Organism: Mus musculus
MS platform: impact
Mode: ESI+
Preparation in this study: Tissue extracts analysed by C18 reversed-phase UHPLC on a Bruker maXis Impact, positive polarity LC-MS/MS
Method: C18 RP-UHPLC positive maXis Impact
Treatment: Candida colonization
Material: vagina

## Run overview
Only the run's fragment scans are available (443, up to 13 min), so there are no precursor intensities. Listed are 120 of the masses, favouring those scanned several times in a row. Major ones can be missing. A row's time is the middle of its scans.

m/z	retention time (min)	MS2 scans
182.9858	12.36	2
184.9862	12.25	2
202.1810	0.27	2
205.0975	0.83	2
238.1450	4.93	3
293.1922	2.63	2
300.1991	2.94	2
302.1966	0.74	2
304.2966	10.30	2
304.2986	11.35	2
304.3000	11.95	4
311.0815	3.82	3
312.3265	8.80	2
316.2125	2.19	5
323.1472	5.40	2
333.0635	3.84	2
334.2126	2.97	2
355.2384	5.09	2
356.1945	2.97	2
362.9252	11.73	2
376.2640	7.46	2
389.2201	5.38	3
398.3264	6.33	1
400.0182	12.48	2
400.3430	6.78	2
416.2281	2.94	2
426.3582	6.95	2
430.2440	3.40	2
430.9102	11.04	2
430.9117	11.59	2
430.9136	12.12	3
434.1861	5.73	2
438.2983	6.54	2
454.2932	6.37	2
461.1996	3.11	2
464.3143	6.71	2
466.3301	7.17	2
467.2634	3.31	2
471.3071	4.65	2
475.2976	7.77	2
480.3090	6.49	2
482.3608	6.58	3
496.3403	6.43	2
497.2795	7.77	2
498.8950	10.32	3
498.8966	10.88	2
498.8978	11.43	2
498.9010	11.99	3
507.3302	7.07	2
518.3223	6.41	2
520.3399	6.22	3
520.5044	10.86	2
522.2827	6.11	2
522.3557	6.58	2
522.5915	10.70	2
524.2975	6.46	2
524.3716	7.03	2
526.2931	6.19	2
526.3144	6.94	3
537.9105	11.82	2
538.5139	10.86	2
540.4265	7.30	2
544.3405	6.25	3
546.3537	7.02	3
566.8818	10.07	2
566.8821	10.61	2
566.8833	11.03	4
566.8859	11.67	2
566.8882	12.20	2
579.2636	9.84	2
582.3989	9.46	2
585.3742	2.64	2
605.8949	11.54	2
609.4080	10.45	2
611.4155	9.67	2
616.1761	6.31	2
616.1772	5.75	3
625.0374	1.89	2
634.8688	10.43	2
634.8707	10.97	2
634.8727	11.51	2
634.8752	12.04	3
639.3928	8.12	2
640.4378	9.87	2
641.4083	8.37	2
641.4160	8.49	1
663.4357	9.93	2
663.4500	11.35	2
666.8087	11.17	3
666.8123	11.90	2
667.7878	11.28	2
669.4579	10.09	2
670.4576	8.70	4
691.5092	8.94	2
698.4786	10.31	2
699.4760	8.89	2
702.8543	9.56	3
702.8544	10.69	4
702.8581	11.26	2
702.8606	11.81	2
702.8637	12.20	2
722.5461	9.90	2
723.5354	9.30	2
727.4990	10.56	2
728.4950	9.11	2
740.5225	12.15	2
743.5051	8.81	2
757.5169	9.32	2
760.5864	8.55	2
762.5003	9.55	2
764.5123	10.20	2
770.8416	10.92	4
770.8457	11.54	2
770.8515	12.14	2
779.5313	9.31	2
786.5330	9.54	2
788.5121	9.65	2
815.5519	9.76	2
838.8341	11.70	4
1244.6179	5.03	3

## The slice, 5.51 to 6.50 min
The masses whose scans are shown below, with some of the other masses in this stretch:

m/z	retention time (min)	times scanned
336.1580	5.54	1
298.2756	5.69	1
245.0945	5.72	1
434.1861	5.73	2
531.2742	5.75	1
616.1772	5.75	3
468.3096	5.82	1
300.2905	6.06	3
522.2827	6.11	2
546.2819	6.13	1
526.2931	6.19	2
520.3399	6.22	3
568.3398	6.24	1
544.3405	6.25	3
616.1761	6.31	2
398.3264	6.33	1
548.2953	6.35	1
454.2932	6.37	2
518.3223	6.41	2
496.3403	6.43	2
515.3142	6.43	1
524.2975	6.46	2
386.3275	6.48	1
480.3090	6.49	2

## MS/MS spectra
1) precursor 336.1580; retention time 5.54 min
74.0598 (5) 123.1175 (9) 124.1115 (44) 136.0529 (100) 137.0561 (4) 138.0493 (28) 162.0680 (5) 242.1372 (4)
Tentative composition C15H27ClNO5+. (p = 0.50).
Ranked candidates for C15H26ClNO5 [M+H]+:
  CC1(C)CC(OC(=O)CCC(=O)O)CC(C)(C)N1OCCCl (in silico): 0.15
  not listed: 0.85
Peak formulas, by exact mass:
  162.0680 = C7H13ClNO+
  136.0529 = C5H11ClNO+
  123.1175 = C9H15+
  74.0598 = C3H8NO+

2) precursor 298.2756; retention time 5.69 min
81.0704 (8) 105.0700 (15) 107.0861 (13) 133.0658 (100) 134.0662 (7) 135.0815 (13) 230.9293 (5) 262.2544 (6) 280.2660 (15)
Tentative composition C18H36NO2+. This scan alone may not settle the call.

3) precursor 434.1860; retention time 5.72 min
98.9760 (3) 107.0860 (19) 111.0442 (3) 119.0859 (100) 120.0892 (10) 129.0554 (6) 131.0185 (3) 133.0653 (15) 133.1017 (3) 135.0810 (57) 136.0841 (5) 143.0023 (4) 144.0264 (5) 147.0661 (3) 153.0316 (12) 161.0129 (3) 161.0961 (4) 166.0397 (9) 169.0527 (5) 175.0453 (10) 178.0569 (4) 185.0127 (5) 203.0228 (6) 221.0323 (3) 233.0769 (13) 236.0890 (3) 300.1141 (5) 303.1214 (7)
Fragments with one fitting formula: 135.0810 C9H11O+, 129.0554 C6H9O3+, 119.0859 C9H11+, 107.0860 C8H11+. Formula: undetermined. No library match.

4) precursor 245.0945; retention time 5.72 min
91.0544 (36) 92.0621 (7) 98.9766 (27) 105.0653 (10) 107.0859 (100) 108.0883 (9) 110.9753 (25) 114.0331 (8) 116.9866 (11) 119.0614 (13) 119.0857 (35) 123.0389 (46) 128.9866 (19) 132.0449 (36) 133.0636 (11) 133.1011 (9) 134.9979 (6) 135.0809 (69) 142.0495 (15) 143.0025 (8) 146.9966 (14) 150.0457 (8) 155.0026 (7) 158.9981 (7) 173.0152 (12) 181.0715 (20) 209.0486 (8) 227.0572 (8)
Fragments with one fitting formula: 135.0809 C9H11O+, 133.1011 C10H13+, 119.0857 C9H11+, 119.0614 C7H7N2+, 107.0859 C8H11+, 91.0544 C7H7+. Formula: undetermined. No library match.

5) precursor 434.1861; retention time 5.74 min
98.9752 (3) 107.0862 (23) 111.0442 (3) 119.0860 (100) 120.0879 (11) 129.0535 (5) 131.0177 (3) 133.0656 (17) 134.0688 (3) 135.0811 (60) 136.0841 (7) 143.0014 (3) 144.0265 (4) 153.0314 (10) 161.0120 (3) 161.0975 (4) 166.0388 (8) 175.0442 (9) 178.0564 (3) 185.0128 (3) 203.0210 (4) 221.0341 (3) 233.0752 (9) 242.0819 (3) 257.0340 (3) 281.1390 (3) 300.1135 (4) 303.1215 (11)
Fragments with one fitting formula: 135.0811 C9H11O+, 119.0860 C9H11+, 107.0862 C8H11+. Formula: undetermined. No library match.

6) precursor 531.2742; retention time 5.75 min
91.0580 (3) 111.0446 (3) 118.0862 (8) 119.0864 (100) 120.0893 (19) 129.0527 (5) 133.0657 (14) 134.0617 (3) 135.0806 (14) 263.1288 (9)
Fragments with one fitting formula: 119.0864 C9H11+, 118.0862 C5H12NO2+. Formula: undetermined. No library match.

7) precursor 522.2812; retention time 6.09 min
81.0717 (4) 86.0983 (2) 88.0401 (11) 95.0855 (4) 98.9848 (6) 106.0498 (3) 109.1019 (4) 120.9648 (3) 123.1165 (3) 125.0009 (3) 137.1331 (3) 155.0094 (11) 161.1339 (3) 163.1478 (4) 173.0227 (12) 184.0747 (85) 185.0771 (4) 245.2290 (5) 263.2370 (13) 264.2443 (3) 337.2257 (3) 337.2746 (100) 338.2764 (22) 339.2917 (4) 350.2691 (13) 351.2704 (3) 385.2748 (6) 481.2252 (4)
Tentatively the lipid LPS 18:2 (C24H44NO9P, [M+H]+). (p = 0.70).
Peak formulas, by exact mass:
  385.2748 = C18H42O6P+
  350.2691 = C21H36NO3+
  337.2746 = C21H37O3+
  263.2370 = C18H31O+
  184.0747 = C5H15NO4P+
  173.0227 = C3H10O6P+
  109.1019 = C8H13+
  98.9848 = H4O4P+
  88.0401 = C3H6NO2+

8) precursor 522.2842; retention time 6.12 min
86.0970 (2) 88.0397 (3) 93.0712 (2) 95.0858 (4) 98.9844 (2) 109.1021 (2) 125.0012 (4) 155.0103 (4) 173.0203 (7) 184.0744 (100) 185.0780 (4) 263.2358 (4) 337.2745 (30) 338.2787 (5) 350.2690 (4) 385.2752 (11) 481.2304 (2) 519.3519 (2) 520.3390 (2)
Tentatively the lipid LPS 18:2 (C24H44NO9P, [M+H]+). (p = 0.67).
Peak formulas, by exact mass:
  337.2745 = C21H37O3+
  184.0744 = C5H15NO4P+
  95.0858 = C7H11+

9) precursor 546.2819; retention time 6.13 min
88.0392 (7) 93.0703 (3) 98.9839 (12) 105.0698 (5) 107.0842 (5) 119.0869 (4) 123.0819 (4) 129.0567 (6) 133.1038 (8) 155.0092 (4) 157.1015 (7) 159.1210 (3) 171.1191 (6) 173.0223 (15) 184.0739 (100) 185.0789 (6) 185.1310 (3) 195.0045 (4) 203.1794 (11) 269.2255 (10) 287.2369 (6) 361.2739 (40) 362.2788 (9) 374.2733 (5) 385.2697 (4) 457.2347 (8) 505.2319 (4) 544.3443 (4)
Likely the lipid LPS 20:4 (C26H44NO9P, [M+H]+). (p = 0.84).
Peak formulas, by exact mass:
  457.2347 = C23H38O7P+
  361.2739 = C23H37O3+
  287.2369 = C20H31O+
  203.1794 = C15H23+
  184.0739 = C5H15NO4P+
  173.0223 = C3H10O6P+
  157.1015 = C12H13+
  105.0698 = C8H9+
  98.9839 = H4O4P+
  88.0392 = C3H6NO2+

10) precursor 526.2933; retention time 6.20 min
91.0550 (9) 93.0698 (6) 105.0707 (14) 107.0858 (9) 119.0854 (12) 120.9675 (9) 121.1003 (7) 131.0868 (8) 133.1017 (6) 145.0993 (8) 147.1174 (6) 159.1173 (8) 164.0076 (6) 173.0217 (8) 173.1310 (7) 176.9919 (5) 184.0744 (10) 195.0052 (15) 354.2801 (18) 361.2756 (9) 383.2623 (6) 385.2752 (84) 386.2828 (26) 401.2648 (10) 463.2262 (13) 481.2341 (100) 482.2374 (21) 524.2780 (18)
Tentative composition C27H45NO7P+. (p = 0.84). Likely class: Glycerophospholipids.
Peak formulas, by exact mass:
  463.2262 = C25H36O6P+
  386.2828 = C21H41NO3P+
  385.2752 = C25H37O3+
  361.2756 = C23H37O3+
  195.0052 = C5H8O6P+
  184.0744 = C5H15NO4P+
  173.0217 = C3H10O6P+
  159.1173 = C12H15+
  147.1174 = C11H15+
  133.1017 = C10H13+
  131.0868 = C10H11+
  119.0854 = C9H11+
  107.0858 = C8H11+
  105.0707 = C8H9+
  93.0698 = C7H9+
  91.0550 = C7H7+

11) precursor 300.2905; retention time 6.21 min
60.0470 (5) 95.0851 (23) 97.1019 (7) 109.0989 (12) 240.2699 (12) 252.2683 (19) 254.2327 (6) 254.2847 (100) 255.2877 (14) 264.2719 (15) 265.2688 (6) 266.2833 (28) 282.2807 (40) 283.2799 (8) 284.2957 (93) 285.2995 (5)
Likely formula C18H37NO2 ([M+H]+, ion C18H38NO2+). (p = 0.73).
Peak formulas, by exact mass:
  282.2807 = C18H36NO+
  254.2847 = C17H36N+
  252.2683 = C17H34N+
  240.2699 = C16H34N+
  97.1019 = C7H13+
  95.0851 = C7H11+

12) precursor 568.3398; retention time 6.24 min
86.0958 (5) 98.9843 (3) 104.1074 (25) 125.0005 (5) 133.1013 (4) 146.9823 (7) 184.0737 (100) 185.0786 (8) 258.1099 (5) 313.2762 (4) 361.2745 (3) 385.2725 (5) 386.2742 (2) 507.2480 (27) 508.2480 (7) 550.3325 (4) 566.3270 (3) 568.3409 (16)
Likely the lipid LPC 22:6 (C30H50NO7P, [M+H]+). (p = 0.85).
Peak formulas, by exact mass:
  568.3409 = C30H51NO7P+ (precursor)
  550.3325 = C30H49NO6P+
  385.2725 = C18H42O6P+
  258.1099 = C8H21NO6P+
  184.0737 = C5H15NO4P+
  125.0005 = C2H6O4P+
  104.1074 = C5H14NO+
  86.0958 = C5H12N+

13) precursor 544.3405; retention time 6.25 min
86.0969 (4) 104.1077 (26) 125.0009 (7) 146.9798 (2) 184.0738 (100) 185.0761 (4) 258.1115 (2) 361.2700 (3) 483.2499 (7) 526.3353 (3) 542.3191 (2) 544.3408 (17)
Likely the lipid LPC 20:4 (C28H50NO7P, [M+H]+). (p = 0.72).
Peak formulas, by exact mass:
  544.3408 = C28H51NO7P+ (precursor)
  184.0738 = C5H15NO4P+
  125.0009 = C2H6O4P+
  104.1077 = C5H14NO+
  86.0969 = C5H12N+

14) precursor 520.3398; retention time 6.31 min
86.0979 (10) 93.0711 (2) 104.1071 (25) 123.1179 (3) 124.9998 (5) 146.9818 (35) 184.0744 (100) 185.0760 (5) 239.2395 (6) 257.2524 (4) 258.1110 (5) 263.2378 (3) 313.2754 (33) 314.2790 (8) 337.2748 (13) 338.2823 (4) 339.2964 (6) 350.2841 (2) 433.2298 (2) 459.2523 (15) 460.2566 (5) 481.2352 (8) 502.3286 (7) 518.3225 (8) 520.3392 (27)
Tentatively the lipid LPC 18:2 (C26H50NO7P, [M+H]+). (p = 0.54).
Peak formulas, by exact mass:
  520.3392 = C26H51NO7P+ (precursor)
  502.3286 = C26H49NO6P+
  337.2748 = C21H37O3+
  313.2754 = C19H37O3+
  258.1110 = C8H21NO6P+
  184.0744 = C5H15NO4P+
  124.9998 = C2H6O4P+
  104.1071 = C5H14NO+

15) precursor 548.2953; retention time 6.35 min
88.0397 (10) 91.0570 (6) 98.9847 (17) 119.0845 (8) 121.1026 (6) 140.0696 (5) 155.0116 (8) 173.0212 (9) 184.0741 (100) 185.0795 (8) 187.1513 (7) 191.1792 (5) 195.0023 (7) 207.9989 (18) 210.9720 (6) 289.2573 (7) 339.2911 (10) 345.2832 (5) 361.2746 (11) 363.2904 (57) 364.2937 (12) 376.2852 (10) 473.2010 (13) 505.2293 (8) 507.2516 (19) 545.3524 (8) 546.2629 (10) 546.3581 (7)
Likely formula C26H46NO9P ([M+H]+, ion C26H47NO9P+). (p = 0.90). Likely class: Glycerophospholipids.
Peak formulas, by exact mass:
  376.2852 = C23H38NO3+
  363.2904 = C23H39O3+
  361.2746 = C23H37O3+
  339.2911 = C21H39O3+
  184.0741 = C5H15NO4P+
  173.0212 = C3H10O6P+
  155.0116 = C3H8O5P+
  121.1026 = C9H13+
  98.9847 = H4O4P+
  88.0397 = C3H6NO2+

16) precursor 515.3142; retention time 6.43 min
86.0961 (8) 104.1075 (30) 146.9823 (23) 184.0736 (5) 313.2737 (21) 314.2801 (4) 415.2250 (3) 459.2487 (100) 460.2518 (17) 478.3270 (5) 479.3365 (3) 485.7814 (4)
Fragments with one fitting formula: 104.1075 C5H14NO+, 86.0961 C5H12N+. Formula: undetermined. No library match.

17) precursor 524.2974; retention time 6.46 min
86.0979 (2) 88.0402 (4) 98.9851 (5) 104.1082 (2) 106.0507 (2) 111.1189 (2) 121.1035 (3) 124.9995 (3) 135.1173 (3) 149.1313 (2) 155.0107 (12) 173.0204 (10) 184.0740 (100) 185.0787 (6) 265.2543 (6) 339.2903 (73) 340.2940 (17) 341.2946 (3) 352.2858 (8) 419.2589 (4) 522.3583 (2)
Tentatively the lipid LPS 18:1 (C24H46NO9P, [M+H]+). (p = 0.64).
Peak formulas, by exact mass:
  352.2858 = C21H38NO3+
  339.2903 = C21H39O3+
  265.2543 = C18H33O+
  184.0740 = C5H15NO4P+
  155.0107 = C3H8O5P+
  98.9851 = H4O4P+
  88.0402 = C3H6NO2+

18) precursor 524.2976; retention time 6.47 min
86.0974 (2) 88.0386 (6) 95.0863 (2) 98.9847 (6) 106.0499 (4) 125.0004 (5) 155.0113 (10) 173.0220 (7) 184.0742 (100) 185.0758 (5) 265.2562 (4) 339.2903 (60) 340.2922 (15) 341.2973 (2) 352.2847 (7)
Tentatively the lipid LPS 18:1 (C24H46NO9P, [M+H]+). (p = 0.63).
Peak formulas, by exact mass:
  352.2847 = C21H38NO3+
  339.2903 = C21H39O3+
  184.0742 = C5H15NO4P+
  173.0220 = C3H10O6P+
  155.0113 = C3H8O5P+
  125.0004 = C2H6O4P+
  98.9847 = H4O4P+

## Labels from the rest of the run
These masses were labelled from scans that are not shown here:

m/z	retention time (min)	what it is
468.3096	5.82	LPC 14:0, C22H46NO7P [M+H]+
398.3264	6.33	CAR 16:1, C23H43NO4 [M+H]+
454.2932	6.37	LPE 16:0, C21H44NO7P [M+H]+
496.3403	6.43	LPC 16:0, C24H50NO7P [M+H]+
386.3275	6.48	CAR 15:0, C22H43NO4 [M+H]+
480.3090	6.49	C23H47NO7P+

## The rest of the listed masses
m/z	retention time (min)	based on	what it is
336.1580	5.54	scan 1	tentatively C15H27ClNO5+
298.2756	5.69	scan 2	tentatively C18H36NO2+
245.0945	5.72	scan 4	unknown
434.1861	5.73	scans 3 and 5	unknown
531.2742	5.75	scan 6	unknown
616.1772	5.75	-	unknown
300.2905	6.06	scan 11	probably C18H37NO2 [M+H]+
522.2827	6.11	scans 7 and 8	tentatively LPS 18:2, C24H44NO9P [M+H]+
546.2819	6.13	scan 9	likely LPS 20:4, C26H44NO9P [M+H]+
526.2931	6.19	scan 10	tentatively C27H45NO7P+
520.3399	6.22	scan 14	tentatively LPC 18:2, C26H50NO7P [M+H]+
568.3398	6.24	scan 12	likely LPC 22:6, C30H50NO7P [M+H]+
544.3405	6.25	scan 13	likely LPC 20:4, C28H50NO7P [M+H]+
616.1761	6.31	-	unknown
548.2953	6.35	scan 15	probably C26H46NO9P [M+H]+
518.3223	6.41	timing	probably [M+Na]+ of the molecule that gives 496.3403 (LPC 16:0)
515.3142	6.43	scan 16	unknown
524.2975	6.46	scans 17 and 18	tentatively LPS 18:1, C24H46NO9P [M+H]+

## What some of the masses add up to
- At 6.43 min, 2 masses probably come from one molecule, LPC 16:0 (C24H50NO7P): 496.3403 [M+H]+ and 518.3223 [M+Na]+.